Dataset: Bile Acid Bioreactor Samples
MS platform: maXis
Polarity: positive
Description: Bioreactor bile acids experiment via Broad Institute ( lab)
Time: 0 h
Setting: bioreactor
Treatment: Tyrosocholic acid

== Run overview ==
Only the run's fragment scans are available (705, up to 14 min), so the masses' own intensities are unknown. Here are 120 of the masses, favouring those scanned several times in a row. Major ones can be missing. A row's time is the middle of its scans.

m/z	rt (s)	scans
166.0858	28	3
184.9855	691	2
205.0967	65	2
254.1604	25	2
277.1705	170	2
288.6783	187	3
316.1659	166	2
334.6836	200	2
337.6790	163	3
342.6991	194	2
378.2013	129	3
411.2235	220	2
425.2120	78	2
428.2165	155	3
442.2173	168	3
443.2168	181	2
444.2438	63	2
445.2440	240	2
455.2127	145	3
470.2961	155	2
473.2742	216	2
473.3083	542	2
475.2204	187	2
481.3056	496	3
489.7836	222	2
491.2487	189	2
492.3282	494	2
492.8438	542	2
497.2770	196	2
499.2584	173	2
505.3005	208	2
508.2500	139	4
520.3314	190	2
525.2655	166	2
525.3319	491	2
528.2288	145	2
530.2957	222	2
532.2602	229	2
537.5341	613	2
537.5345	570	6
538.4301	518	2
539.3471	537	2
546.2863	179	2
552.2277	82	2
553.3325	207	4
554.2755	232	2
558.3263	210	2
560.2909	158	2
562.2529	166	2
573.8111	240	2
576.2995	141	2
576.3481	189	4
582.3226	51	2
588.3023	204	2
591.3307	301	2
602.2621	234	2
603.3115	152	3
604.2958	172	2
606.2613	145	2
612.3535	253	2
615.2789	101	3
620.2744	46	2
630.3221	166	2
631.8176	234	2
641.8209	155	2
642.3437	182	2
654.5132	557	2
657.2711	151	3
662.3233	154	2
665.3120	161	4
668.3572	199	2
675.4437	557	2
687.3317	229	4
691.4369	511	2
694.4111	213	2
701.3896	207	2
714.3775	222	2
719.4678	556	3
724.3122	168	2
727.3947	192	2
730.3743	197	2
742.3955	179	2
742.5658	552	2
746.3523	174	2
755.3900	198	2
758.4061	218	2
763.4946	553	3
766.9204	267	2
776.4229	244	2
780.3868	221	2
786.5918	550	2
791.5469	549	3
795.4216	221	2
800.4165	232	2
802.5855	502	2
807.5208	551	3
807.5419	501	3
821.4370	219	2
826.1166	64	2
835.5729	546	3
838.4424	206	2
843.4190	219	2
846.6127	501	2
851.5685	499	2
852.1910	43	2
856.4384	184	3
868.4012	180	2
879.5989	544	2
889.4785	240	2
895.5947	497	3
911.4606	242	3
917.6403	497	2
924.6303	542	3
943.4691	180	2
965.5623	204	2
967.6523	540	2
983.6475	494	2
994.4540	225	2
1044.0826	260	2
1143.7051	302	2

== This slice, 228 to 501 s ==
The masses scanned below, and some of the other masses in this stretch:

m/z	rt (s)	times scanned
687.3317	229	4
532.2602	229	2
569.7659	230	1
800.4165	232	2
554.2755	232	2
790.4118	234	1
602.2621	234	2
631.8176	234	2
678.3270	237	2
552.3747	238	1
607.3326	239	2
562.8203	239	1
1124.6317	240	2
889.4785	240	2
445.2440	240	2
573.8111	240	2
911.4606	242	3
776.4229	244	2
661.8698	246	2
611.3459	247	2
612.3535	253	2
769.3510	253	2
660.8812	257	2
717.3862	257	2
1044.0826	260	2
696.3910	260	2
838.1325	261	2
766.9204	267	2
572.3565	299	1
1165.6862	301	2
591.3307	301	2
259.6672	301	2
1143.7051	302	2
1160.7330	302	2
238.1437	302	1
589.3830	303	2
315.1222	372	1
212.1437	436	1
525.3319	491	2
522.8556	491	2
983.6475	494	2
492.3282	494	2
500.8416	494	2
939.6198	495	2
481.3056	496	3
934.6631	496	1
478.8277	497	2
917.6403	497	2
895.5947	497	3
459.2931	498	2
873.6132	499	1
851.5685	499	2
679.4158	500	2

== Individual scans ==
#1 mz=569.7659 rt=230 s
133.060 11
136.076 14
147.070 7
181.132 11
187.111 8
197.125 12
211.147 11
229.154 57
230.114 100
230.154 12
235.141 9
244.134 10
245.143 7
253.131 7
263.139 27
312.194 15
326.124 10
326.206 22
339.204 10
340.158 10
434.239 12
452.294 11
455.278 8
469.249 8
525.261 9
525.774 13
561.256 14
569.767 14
Losses from the precursor: CO2 to 525.774. Formula: undetermined. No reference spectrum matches.

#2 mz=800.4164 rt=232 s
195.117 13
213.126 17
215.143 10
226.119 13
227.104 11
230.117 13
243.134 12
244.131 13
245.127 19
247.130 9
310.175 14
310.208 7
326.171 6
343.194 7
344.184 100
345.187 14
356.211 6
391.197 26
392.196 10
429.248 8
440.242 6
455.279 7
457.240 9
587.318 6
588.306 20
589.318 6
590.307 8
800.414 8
Likely formula C39H57N7O11 ([M+H]+, ion C39H58N7O11+). Estimated probability 0.89.
Annotated peaks:
- m/z 195.117 C15H15+
- m/z 215.143 C15H19O+
- m/z 226.119 C10H16N3O3+
- m/z 245.127 C14H17N2O2+
- m/z 310.208 C11H28N5O5+
- m/z 800.414 precursor

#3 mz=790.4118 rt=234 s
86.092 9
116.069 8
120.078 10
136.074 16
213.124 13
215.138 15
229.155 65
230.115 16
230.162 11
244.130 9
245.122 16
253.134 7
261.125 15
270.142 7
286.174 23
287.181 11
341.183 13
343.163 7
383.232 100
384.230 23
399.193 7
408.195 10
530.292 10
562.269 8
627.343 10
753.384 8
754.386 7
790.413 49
[M+H]+ of C41H55N7O9; a weak lead is CCC(C)C(NC(=O)C1CCCN1C(=O)CNC(=O)C1CCCN1C(=O)C(Cc1ccccc1)NC(=O)C1CCCN1C(=O)C(N)Cc1ccc(O)cc1)C(=O)O or something close to it. Estimated probability 0.52.
Possible structures for C41H55N7O9 [M+H]+ (probability):
- 40% CCC(C)C(NC(=O)C1CCCN1C(=O)CNC(=O)C1CCCN1C(=O)C(Cc1ccccc1)NC(=O)C1CCCN1C(=O)C(N)Cc1ccc(O)cc1)C(=O)O
- 4% CC(C)CC(NC(=O)C1CCCN1C(=O)CNC(=O)C1CCCN1C(=O)C(Cc1ccccc1)NC(=O)C1CCCN1C(=O)C(N)Cc1ccc(O)cc1)C(=O)O (in silico)
- 56% other
Annotated peaks:
- m/z 213.124 C10H17N2O3+
- m/z 215.138 C10H19N2O3+
- m/z 229.155 C11H21N2O3+
- m/z 230.162 C9H20N5O2+
- m/z 253.134 C16H17N2O+
- m/z 754.386 C41H52N7O7+ loss of 2 H2O
- m/z 790.413 precursor

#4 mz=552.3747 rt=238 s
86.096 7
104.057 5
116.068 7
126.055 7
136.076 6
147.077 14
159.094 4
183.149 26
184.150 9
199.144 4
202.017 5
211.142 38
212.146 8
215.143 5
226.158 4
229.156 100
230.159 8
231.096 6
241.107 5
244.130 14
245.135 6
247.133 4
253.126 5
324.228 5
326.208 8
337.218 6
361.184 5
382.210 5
Likely formula C28H49N5O6 ([M+H]+, ion C28H50N5O6+). Estimated probability 0.86.
Possible structures for C28H49N5O6 [M+H]+ (probability):
- 16% CCC(C)C(N)C(=O)N1CCCC1C(=O)NC(C(=O)N1CCCC1C(=O)NC(C(=O)O)C(C)CC)C(C)CC (in silico)
- 5% CC(C)CC(N)C(=O)N1CCCC1C(=O)NC(CC(C)C)C(=O)N1CCCC1C(=O)NC(CC(C)C)C(=O)O
- 79% other
Annotated peaks:
- m/z 86.096 C5H12N+
- m/z 126.055 C6H8NO2+
- m/z 136.076 C8H10NO+
- m/z 147.077 C5H11N2O3+
- m/z 183.149 C10H19N2O+
- m/z 199.144 C10H19N2O2+
- m/z 215.143 C15H19O+
- m/z 226.158 C16H20N+
- m/z 231.096 C9H15N2O5+
- m/z 244.130 C10H18N3O4+
- m/z 247.133 C15H19O3+
- m/z 324.228 C17H30N3O3+
- m/z 326.208 C16H28N3O4+
- m/z 382.210 C17H28N5O5+ loss of C11H22O

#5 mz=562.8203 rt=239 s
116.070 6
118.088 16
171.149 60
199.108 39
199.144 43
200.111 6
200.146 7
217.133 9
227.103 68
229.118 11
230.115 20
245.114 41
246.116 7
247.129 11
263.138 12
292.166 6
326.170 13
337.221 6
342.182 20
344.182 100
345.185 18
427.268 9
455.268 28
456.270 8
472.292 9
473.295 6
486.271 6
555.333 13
Low-mass fragments fit 118.088 C5H12NO2+, 116.070 C5H10NO2+. Formula: undetermined. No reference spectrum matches.

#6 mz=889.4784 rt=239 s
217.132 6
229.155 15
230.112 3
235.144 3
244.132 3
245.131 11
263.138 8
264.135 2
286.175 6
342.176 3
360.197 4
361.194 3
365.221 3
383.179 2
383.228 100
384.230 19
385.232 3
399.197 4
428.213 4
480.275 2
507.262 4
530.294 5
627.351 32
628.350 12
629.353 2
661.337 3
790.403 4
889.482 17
[M+H]+ of C46H64N8O10; a weak lead is CCC(C)C(NC(=O)C1CCCN1C(=O)CNC(=O)C1CCCN1C(=O)C(Cc1ccccc1)NC(=O)C1CCCN1C(=O)C(Cc1ccc(O)cc1)NC(=O)C(N)C(C)C)C(=O)O or something close to it. Estimated probability 0.51.
Possible structures for C46H64N8O10 [M+H]+ (probability):
- 38% CCC(C)C(NC(=O)C1CCCN1C(=O)CNC(=O)C1CCCN1C(=O)C(Cc1ccccc1)NC(=O)C1CCCN1C(=O)C(Cc1ccc(O)cc1)NC(=O)C(N)C(C)C)C(=O)O
- 62% other
Annotated peaks:
- m/z 217.132 C13H17N2O+
- m/z 229.155 C11H21N2O3+
- m/z 889.482 precursor

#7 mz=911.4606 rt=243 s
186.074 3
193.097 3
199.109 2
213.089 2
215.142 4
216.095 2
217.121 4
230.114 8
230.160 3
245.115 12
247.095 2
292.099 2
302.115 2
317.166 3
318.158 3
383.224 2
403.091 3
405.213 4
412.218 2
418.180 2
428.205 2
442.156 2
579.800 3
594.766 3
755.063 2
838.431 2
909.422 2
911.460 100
Comes out with scan 6, and the two masses fit one molecule, C46H64N8O10, as [M+H]+ there and [M+Na]+ here. [M+Na]+ of C46H64N8O10; a weak lead is CCC(C)C(NC(=O)C1CCCN1C(=O)CNC(=O)C1CCCN1C(=O)C(Cc1ccccc1)NC(=O)C1CCCN1C(=O)C(Cc1ccc(O)cc1)NC(=O)C(N)C(C)C)C(=O)O or something close to it. Estimated probability 0.51. Likely class: Carboxylic acids and derivatives. This ion alone may not settle the call.

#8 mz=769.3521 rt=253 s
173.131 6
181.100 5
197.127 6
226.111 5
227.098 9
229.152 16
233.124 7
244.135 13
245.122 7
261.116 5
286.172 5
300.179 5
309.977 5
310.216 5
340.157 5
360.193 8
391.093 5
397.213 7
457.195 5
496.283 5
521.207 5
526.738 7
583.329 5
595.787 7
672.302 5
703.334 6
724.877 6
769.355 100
Likely formula C39H50N6O9 ([M+Na]+, ion C39H50N6NaO9+). Estimated probability 0.90. Likely class: Polypeptides. This ion alone may not settle the call.
Annotated peaks:
- m/z 226.111 C12H12N5+
- m/z 769.355 precursor

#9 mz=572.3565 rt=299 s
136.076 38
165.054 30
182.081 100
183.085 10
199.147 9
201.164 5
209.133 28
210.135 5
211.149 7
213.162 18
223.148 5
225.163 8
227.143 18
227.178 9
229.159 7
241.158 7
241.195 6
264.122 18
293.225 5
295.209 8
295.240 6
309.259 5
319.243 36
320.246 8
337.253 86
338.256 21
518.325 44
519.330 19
Putatively Tyr-CA (C33H49NO7, [M+H]+): CC12C(O)CC3C(C(O)CC4CC(O)CCC43C)C1CCC2C(C)CCC(=O)NC(Cc1ccc(O)cc1)C(=O)O.
Annotated peaks:
- m/z 136.076 C8H10NO+ tyrosine immonium
- m/z 165.054 C9H9O3+ (*C(Cc1ccc(O)cc1)C(=O)O)
- m/z 182.081 C9H12NO3+ (*NC(Cc1ccc(O)cc1)C(=O)O)
- m/z 199.147 C15H19+
- m/z 201.164 C15H21+
- m/z 209.133 C16H17+
- m/z 211.149 C16H19+
- m/z 213.162 C16H21+
- m/z 223.148 C17H19+
- m/z 225.163 C17H21+
- m/z 227.143 C16H19O+
- m/z 227.178 C17H23+
- m/z 229.159 C16H21O+
- m/z 241.158 C17H21O+
- m/z 241.195 C18H25+
- m/z 264.122 C14H18NO4+ (*C(C)CCC(=O)NC(Cc1ccc(O)cc1)C(=O)O)
- m/z 293.225 C22H29+
- m/z 295.240 C22H31+
- m/z 309.259 C23H33+
- m/z 319.243 C24H31+
- m/z 337.253 C24H33O+
- m/z 518.325 C33H44NO4+ loss of 3 H2O

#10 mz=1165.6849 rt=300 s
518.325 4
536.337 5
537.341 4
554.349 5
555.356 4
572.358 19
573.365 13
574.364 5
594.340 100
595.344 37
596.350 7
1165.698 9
Comes out with scan 9, and together they fit one molecule, C33H49NO7, as [M+H]+ there and [2M+Na]+ here. The ion is then C66H98N2NaO14+.

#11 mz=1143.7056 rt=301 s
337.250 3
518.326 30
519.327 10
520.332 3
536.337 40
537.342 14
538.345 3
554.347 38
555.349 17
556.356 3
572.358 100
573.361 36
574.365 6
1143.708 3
Appears at about the same time as scan 9, and together they fit one molecule, C33H49NO7, as [M+H]+ there and [2M+H]+ here. The ion is then C66H99N2O14+.

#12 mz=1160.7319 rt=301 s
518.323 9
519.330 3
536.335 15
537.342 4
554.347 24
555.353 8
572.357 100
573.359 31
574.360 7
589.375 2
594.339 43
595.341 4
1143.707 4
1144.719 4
Elutes with scan 9, and together they fit one molecule, C33H49NO7, as [M+H]+ there and [2M+NH4]+ here. The ion is then C66H102N3O14+.

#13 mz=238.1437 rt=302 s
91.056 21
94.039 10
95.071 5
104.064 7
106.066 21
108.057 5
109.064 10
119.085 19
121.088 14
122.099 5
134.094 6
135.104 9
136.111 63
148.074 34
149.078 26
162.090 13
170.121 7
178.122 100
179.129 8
Likely formula C13H19NO3 ([M+H]+, ion C13H20NO3+). A better scan would help confirm this. Estimated probability 0.87.
Annotated peaks:
- m/z 91.056 C7H7+ loss of C6H13NO3
- m/z 106.066 C7H8N+ loss of C6H12O3
- m/z 109.064 C7H9O+ loss of C6H11NO2
- m/z 119.085 C9H11+ loss of C4H9NO3
- m/z 121.088 C5H13O3+ loss of C8H7N
- m/z 136.111 C9H14N+ loss of C4H6O3
- m/z 148.074 C9H10NO+ loss of C4H10O2
- m/z 162.090 C10H12NO+ loss of C3H8O2
- m/z 178.122 C11H16NO+ loss of C2H4O2

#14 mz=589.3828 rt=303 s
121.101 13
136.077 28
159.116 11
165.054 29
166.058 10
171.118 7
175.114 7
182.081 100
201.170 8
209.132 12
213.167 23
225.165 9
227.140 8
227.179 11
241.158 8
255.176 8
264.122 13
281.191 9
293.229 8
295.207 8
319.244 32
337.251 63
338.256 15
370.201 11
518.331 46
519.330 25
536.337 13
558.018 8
Comes out with scan 9, and together they fit one molecule, C33H49NO7, as [M+H]+ there and [M+NH4]+ here. Likely Tyr-CA, CC(CCC(=O)NC(Cc1ccc(O)cc1)C(=O)O)C1CCC2C3C(O)CC4CC(O)CCC4(C)C3CC(O)C12C or a close isomer (C33H49NO7, [M+NH4]+). Estimated probability 0.88. Likely class: Steroids and steroid derivatives.
Possible structures for C33H49NO7 [M+NH4]+ (probability):
- 23% Tyr-CA, CC(CCC(=O)NC(Cc1ccc(O)cc1)C(=O)O)C1CCC2C3C(O)CC4CC(O)CCC4(C)C3CC(O)C12C
- 77% other
Annotated peaks:
- m/z 121.101 C9H13+
- m/z 136.077 C8H10NO+
- m/z 159.116 C12H15+
- m/z 165.054 C9H9O3+
- m/z 171.118 C13H15+
- m/z 182.081 C9H12NO3+
- m/z 209.132 C16H17+
- m/z 225.165 C17H21+
- m/z 227.179 C17H23+
- m/z 241.158 C17H21O+
- m/z 255.176 C18H23O+
- m/z 264.122 C14H18NO4+
- m/z 281.191 C20H25O+
- m/z 293.229 C22H29+
- m/z 295.207 C21H27O+
- m/z 319.244 C24H31+
- m/z 370.201 C22H28NO4+
- m/z 518.331 C33H44NO4+
- m/z 519.330 C30H47O7+ loss of C3H6N2
- m/z 536.337 C33H46NO5+ loss of 2 H2O + NH3

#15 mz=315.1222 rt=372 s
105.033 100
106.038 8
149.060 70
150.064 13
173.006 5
[M+H]+ of C18H18O5, probably Diethylene glycol dibenzoate, O=C(OCCOCCOC(=O)c1ccccc1)c1ccccc1. Estimated probability 0.82.
Possible structures for C18H18O5 [M+H]+ (probability):
- 82% Diethylene glycol dibenzoate, O=C(OCCOCCOC(=O)c1ccccc1)c1ccccc1
- 18% other
Annotated peaks:
- m/z 105.033 C7H5O+ benzoyl
- m/z 149.060 C9H9O2+ (*CCOC(=O)c1ccccc1)

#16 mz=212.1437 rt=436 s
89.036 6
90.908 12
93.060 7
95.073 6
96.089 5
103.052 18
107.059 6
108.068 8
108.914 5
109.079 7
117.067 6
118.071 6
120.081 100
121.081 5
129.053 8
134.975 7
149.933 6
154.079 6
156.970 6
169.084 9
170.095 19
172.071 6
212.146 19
Likely formula C15H17N ([M+H]+, ion C15H18N+). Estimated probability 0.73.
Possible structures for C15H17N [M+H]+ (probability):
- 24% N-phenyl-4-propan-2-ylaniline, CC(C)c1ccc(Nc2ccccc2)cc1
- 76% other
Annotated peaks:
- m/z 120.081 C8H10N+ loss of C7H8
- m/z 170.095 C12H12N+ loss of C3H6
- m/z 212.146 precursor

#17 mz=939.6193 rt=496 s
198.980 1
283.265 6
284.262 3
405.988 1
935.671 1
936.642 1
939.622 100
[M+Na]+ of C46H92O17; a weak lead is CCCCCCCCCCCCCCCC(=O)OCCOCCOCCOCCOCCOCCOCCOCCOCCOCCOCCOCCOCCOCCOCCO or something close to it. This ion alone may not settle the call. Estimated probability 0.66.
Annotated peaks:
- m/z 283.265 C18H35O2+
- m/z 939.622 precursor

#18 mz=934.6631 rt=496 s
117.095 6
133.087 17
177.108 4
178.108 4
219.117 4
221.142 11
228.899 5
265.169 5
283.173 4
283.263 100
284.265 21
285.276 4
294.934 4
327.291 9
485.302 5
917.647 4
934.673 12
Comes out with scan 17, and the two masses fit one molecule, C46H92O17, as [M+Na]+ there and [M+NH4]+ here. Likely CCCCCCCCCCCCCCCC(=O)OCCOCCOCCOCCOCCOCCOCCOCCOCCOCCOCCOCCOCCOCCOCCO or a close isomer (C46H92O17, [M+NH4]+). Estimated probability 0.71.
Annotated peaks:
- m/z 133.087 C6H13O3+
- m/z 283.263 C18H35O2+
- m/z 327.291 C20H39O3+
- m/z 485.302 C33H41O3+
- m/z 934.673 precursor

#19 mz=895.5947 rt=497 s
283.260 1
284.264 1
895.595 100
[M+Na]+ of C44H88O16; a weak lead is CCCCCCCCCCCCCCCC(=O)OCCOCCOCCOCCOCCOCCOCCOCCOCCOCCOCCOCCOCCOCCO or something close to it. A better scan would help confirm this. Estimated probability 0.62.
Annotated peaks:
- m/z 283.260 C18H35O2+
- m/z 895.595 precursor

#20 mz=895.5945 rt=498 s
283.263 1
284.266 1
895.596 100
[M+Na]+ of C44H88O16; a weak lead is CCCCCCCCCCCCCCCC(=O)OCCOCCOCCOCCOCCOCCOCCOCCOCCOCCOCCOCCOCCOCCO or something close to it. A better scan would help confirm this. Estimated probability 0.62.
Annotated peaks:
- m/z 283.263 C18H35O2+
- m/z 895.596 precursor

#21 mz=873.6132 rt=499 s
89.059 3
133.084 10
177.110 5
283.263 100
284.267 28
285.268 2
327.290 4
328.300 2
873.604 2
Elutes with scan 19, and together they fit one molecule, C44H88O16, as [M+Na]+ there and [M+H]+ here. [M+H]+ of C44H88O16; a weak lead is CCCCCCCCCCCCCCCC(=O)OCCOCCOCCOCCOCCOCCOCCOCCOCCOCCOCCOCCOCCOCCO or something close to it. Estimated probability 0.60.
Annotated peaks:
- m/z 133.084 C6H13O3+
- m/z 283.263 C18H35O2+
- m/z 327.290 C20H39O3+
- m/z 873.604 precursor

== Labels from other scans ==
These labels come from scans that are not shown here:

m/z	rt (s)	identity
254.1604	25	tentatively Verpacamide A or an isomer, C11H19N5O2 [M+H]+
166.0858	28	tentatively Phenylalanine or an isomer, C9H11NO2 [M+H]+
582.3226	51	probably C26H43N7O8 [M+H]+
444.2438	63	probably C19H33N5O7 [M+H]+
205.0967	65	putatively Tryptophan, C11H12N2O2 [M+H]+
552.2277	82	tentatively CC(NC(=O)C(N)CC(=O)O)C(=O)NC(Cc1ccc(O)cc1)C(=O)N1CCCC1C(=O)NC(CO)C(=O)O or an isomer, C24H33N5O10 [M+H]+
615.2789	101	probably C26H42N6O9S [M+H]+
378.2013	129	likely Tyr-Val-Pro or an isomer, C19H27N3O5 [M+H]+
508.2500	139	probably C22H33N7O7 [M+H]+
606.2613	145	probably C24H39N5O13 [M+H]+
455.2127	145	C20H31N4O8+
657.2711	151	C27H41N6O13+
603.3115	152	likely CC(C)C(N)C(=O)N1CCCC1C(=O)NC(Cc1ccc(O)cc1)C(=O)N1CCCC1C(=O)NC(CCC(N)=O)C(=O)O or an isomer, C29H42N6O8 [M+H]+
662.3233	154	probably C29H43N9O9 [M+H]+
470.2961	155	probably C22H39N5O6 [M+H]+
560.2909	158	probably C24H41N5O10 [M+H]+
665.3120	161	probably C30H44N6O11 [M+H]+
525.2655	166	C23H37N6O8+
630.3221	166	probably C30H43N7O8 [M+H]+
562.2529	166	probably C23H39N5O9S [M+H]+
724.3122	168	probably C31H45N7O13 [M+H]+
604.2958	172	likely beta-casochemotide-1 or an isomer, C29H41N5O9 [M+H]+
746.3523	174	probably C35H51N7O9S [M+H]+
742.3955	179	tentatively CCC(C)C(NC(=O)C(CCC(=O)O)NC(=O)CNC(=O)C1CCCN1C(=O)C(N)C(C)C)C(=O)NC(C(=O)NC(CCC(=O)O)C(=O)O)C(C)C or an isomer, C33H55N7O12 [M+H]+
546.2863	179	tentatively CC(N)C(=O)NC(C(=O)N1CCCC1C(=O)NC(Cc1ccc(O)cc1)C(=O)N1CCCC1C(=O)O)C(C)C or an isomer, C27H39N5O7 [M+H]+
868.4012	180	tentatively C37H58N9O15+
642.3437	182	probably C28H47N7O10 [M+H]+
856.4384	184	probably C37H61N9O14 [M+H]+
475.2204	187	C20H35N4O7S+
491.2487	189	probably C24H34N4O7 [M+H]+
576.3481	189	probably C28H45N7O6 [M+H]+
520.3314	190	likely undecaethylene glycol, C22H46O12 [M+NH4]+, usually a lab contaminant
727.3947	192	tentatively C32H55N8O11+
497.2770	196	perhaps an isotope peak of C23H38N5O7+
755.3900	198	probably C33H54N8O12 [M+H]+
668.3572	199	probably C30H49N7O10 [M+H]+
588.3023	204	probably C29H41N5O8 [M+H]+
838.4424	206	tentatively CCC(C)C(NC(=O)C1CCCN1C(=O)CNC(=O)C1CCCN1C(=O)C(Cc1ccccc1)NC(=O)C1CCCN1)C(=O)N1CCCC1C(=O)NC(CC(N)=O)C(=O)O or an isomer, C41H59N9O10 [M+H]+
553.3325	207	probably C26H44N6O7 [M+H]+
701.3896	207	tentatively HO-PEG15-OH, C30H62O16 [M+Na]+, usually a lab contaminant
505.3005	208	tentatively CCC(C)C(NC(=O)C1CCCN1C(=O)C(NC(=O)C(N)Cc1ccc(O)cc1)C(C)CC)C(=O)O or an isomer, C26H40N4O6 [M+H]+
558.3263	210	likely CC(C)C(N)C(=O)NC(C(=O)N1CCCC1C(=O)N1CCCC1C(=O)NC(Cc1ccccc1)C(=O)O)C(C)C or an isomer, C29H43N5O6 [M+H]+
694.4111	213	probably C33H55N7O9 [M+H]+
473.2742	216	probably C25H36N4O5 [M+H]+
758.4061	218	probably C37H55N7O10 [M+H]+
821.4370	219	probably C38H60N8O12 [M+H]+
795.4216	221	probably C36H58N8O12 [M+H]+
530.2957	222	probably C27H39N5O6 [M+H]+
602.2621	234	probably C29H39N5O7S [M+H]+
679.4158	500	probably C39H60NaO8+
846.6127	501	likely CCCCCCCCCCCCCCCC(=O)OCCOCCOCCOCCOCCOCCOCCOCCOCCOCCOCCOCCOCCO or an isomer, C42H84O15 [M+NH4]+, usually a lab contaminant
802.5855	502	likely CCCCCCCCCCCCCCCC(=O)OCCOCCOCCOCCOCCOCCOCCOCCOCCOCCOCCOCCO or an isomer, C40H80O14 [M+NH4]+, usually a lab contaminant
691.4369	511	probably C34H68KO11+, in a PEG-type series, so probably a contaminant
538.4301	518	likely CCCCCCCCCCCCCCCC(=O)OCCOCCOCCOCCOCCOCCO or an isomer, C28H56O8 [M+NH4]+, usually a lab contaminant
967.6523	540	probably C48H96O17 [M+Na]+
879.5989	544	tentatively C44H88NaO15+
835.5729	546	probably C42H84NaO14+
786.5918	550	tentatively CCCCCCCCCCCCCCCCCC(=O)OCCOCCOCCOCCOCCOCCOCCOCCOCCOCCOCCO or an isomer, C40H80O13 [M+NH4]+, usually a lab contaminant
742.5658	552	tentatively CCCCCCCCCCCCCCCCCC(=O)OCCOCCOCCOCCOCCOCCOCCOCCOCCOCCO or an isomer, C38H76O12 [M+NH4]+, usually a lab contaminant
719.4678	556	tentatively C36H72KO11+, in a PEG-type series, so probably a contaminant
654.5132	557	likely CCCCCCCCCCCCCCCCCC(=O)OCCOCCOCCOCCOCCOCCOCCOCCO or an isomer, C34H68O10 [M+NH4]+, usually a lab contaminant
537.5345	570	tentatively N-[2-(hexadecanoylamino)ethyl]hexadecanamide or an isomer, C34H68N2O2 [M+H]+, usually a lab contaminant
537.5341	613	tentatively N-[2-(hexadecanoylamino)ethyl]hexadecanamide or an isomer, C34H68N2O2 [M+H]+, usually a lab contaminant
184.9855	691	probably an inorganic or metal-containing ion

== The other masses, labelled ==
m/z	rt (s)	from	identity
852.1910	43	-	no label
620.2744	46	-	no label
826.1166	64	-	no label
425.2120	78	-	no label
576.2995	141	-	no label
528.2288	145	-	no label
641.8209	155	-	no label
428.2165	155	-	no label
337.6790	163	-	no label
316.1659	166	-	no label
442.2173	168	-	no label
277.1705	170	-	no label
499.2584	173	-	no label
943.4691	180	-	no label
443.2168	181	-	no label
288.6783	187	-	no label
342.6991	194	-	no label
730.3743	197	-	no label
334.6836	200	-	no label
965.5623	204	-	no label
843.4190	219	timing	probably [M+Na]+ of the molecule that gives 821.4370 (C38H60N8O12)
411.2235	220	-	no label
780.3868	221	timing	probably [M+Na]+ of the molecule that gives 758.4061 (C37H55N7O10)
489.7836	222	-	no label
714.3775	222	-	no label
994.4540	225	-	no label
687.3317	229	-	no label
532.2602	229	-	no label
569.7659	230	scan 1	no label
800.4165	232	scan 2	probably C39H57N7O11 [M+H]+
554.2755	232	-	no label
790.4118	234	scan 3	tentatively CCC(C)C(NC(=O)C1CCCN1C(=O)CNC(=O)C1CCCN1C(=O)C(Cc1ccccc1)NC(=O)C1CCCN1C(=O)C(N)Cc1ccc(O)cc1)C(=O)O or an isomer, C41H55N7O9 [M+H]+
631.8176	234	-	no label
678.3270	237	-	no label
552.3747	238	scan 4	probably C28H49N5O6 [M+H]+
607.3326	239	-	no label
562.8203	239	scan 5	no label
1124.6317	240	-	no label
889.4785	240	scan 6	tentatively CCC(C)C(NC(=O)C1CCCN1C(=O)CNC(=O)C1CCCN1C(=O)C(Cc1ccccc1)NC(=O)C1CCCN1C(=O)C(Cc1ccc(O)cc1)NC(=O)C(N)C(C)C)C(=O)O or an isomer, C46H64N8O10 [M+H]+
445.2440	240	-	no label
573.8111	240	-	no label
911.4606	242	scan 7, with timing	probably [M+Na]+ of the molecule that gives 889.4785 (C46H64N8O10)
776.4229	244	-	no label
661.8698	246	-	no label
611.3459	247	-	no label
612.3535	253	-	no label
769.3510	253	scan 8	probably C39H50N6O9 [M+Na]+
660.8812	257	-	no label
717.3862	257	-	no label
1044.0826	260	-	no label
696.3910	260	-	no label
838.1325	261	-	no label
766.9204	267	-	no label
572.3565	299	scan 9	putatively Tyr-CA, C33H49NO7 [M+H]+
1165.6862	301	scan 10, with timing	probably [2M+Na]+ of the molecule that gives 572.3565 (putatively Tyr-CA)
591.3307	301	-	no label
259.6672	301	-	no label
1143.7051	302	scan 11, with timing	probably [2M+H]+ of the molecule that gives 572.3565 (putatively Tyr-CA)
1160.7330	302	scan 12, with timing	probably [2M+NH4]+ of the molecule that gives 572.3565 (putatively Tyr-CA)
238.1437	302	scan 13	probably C13H19NO3 [M+H]+
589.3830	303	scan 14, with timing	probably [M+NH4]+ of the molecule that gives 572.3565 (putatively Tyr-CA)
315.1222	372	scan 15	likely Diethylene glycol dibenzoate, C18H18O5 [M+H]+, usually a lab contaminant
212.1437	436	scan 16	probably C15H17N [M+H]+
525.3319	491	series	likely a PEG-type polymer or detergent, one of a series with steps of C2H4O
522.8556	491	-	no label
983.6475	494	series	likely a PEG-type polymer or detergent, one of a series with steps of C2H4O
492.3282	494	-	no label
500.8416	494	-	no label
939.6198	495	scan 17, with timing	probably [M+Na]+ of the molecule that gives 934.6631 (C46H92O17), usually a lab contaminant
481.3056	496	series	likely a PEG-type polymer or detergent, one of a series with steps of C2H4O
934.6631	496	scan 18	likely CCCCCCCCCCCCCCCC(=O)OCCOCCOCCOCCOCCOCCOCCOCCOCCOCCOCCOCCOCCOCCOCCO or an isomer, C46H92O17 [M+NH4]+, usually a lab contaminant
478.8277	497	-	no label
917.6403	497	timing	probably [M+H]+ of the molecule that gives 934.6631 (C46H92O17), usually a lab contaminant
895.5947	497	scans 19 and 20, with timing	probably [M+Na]+ of the molecule that gives 873.6132 (C44H88O16), usually a lab contaminant
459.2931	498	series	likely a PEG-type polymer or detergent, one of a series with steps of C2H4O
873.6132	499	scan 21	tentatively CCCCCCCCCCCCCCCC(=O)OCCOCCOCCOCCOCCOCCOCCOCCOCCOCCOCCOCCOCCOCCO or an isomer, C44H88O16 [M+H]+, usually a lab contaminant
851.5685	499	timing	probably [M+Na]+ of the molecule that gives 846.6127 (C42H84O15), usually a lab contaminant
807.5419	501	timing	probably [M+Na]+ of the molecule that gives 802.5855 (C40H80O14), usually a lab contaminant
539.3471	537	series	likely a PEG-type polymer or detergent, one of a series with steps of C2H4O
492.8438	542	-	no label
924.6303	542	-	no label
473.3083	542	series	likely a PEG-type polymer or detergent, one of a series with steps of C2H4O
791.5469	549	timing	probably [M+Na]+ of the molecule that gives 786.5918 (C40H80O13), usually a lab contaminant
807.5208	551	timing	probably [M+K]+ of the molecule that gives 786.5918 (C40H80O13), usually a lab contaminant
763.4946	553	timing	probably [M+K]+ of the molecule that gives 742.5658 (C38H76O12), usually a lab contaminant
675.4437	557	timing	probably [M+K]+ of the molecule that gives 654.5132 (C34H68O10), usually a lab contaminant

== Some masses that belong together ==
- At 218 s, 2 masses probably come from one molecule, C37H55N7O10: 758.4061 [M+H]+ and 780.3868 [M+Na]+.
- At 219 s, 2 masses probably come from one molecule, C38H60N8O12: 821.4370 [M+H]+ and 843.4190 [M+Na]+.
- At 240 s, 2 masses probably come from one molecule, tentatively CCC(C)C(NC(=O)C1CCCN1C(=O)CNC(=O)C1CCCN1C(=O)C(Cc1ccccc1)NC(=O)C1CCCN1C(=O)C(Cc1ccc(O)cc1)NC(=O)C(N)C(C)C)C(=O)O or an isomer (C46H64N8O10): 889.4785 [M+H]+ and 911.4606 [M+Na]+.
- At 299 s, 5 masses probably come from one molecule, putatively Tyr-CA (C33H49NO7): 572.3565 [M+H]+, 589.3830 [M+NH4]+, 1143.7051 [2M+H]+, 1165.6862 [2M+Na]+ and 1160.7330 [2M+NH4]+.
- At 496 s, 3 masses probably come from one molecule, likely CCCCCCCCCCCCCCCC(=O)OCCOCCOCCOCCOCCOCCOCCOCCOCCOCCOCCOCCOCCOCCOCCO or an isomer (C46H92O17), usually a lab contaminant: 934.6631 [M+NH4]+, 917.6403 [M+H]+ and 939.6198 [M+Na]+.
- At 499 s, 2 masses probably come from one molecule, tentatively CCCCCCCCCCCCCCCC(=O)OCCOCCOCCOCCOCCOCCOCCOCCOCCOCCOCCOCCOCCOCCO or an isomer (C44H88O16), usually a lab contaminant: 873.6132 [M+H]+ and 895.5947 [M+Na]+.
- At 501 s, 2 masses probably come from one molecule, likely CCCCCCCCCCCCCCCC(=O)OCCOCCOCCOCCOCCOCCOCCOCCOCCOCCOCCOCCOCCO or an isomer (C42H84O15), usually a lab contaminant: 846.6127 [M+NH4]+ and 851.5685 [M+Na]+.
- At 502 s, 2 masses probably come from one molecule, likely CCCCCCCCCCCCCCCC(=O)OCCOCCOCCOCCOCCOCCOCCOCCOCCOCCOCCOCCO or an isomer (C40H80O14), usually a lab contaminant: 802.5855 [M+NH4]+ and 807.5419 [M+Na]+.
- At 550 s, 3 masses probably come from one molecule, tentatively CCCCCCCCCCCCCCCCCC(=O)OCCOCCOCCOCCOCCOCCOCCOCCOCCOCCOCCO or an isomer (C40H80O13), usually a lab contaminant: 786.5918 [M+NH4]+, 791.5469 [M+Na]+ and 807.5208 [M+K]+.
- At 552 s, 2 masses probably come from one molecule, tentatively CCCCCCCCCCCCCCCCCC(=O)OCCOCCOCCOCCOCCOCCOCCOCCOCCOCCO or an isomer (C38H76O12), usually a lab contaminant: 742.5658 [M+NH4]+ and 763.4946 [M+K]+.
- At 557 s, 2 masses probably come from one molecule, likely CCCCCCCCCCCCCCCCCC(=O)OCCOCCOCCOCCOCCOCCOCCOCCO or an isomer (C34H68O10), usually a lab contaminant: 654.5132 [M+NH4]+ and 675.4437 [M+K]+.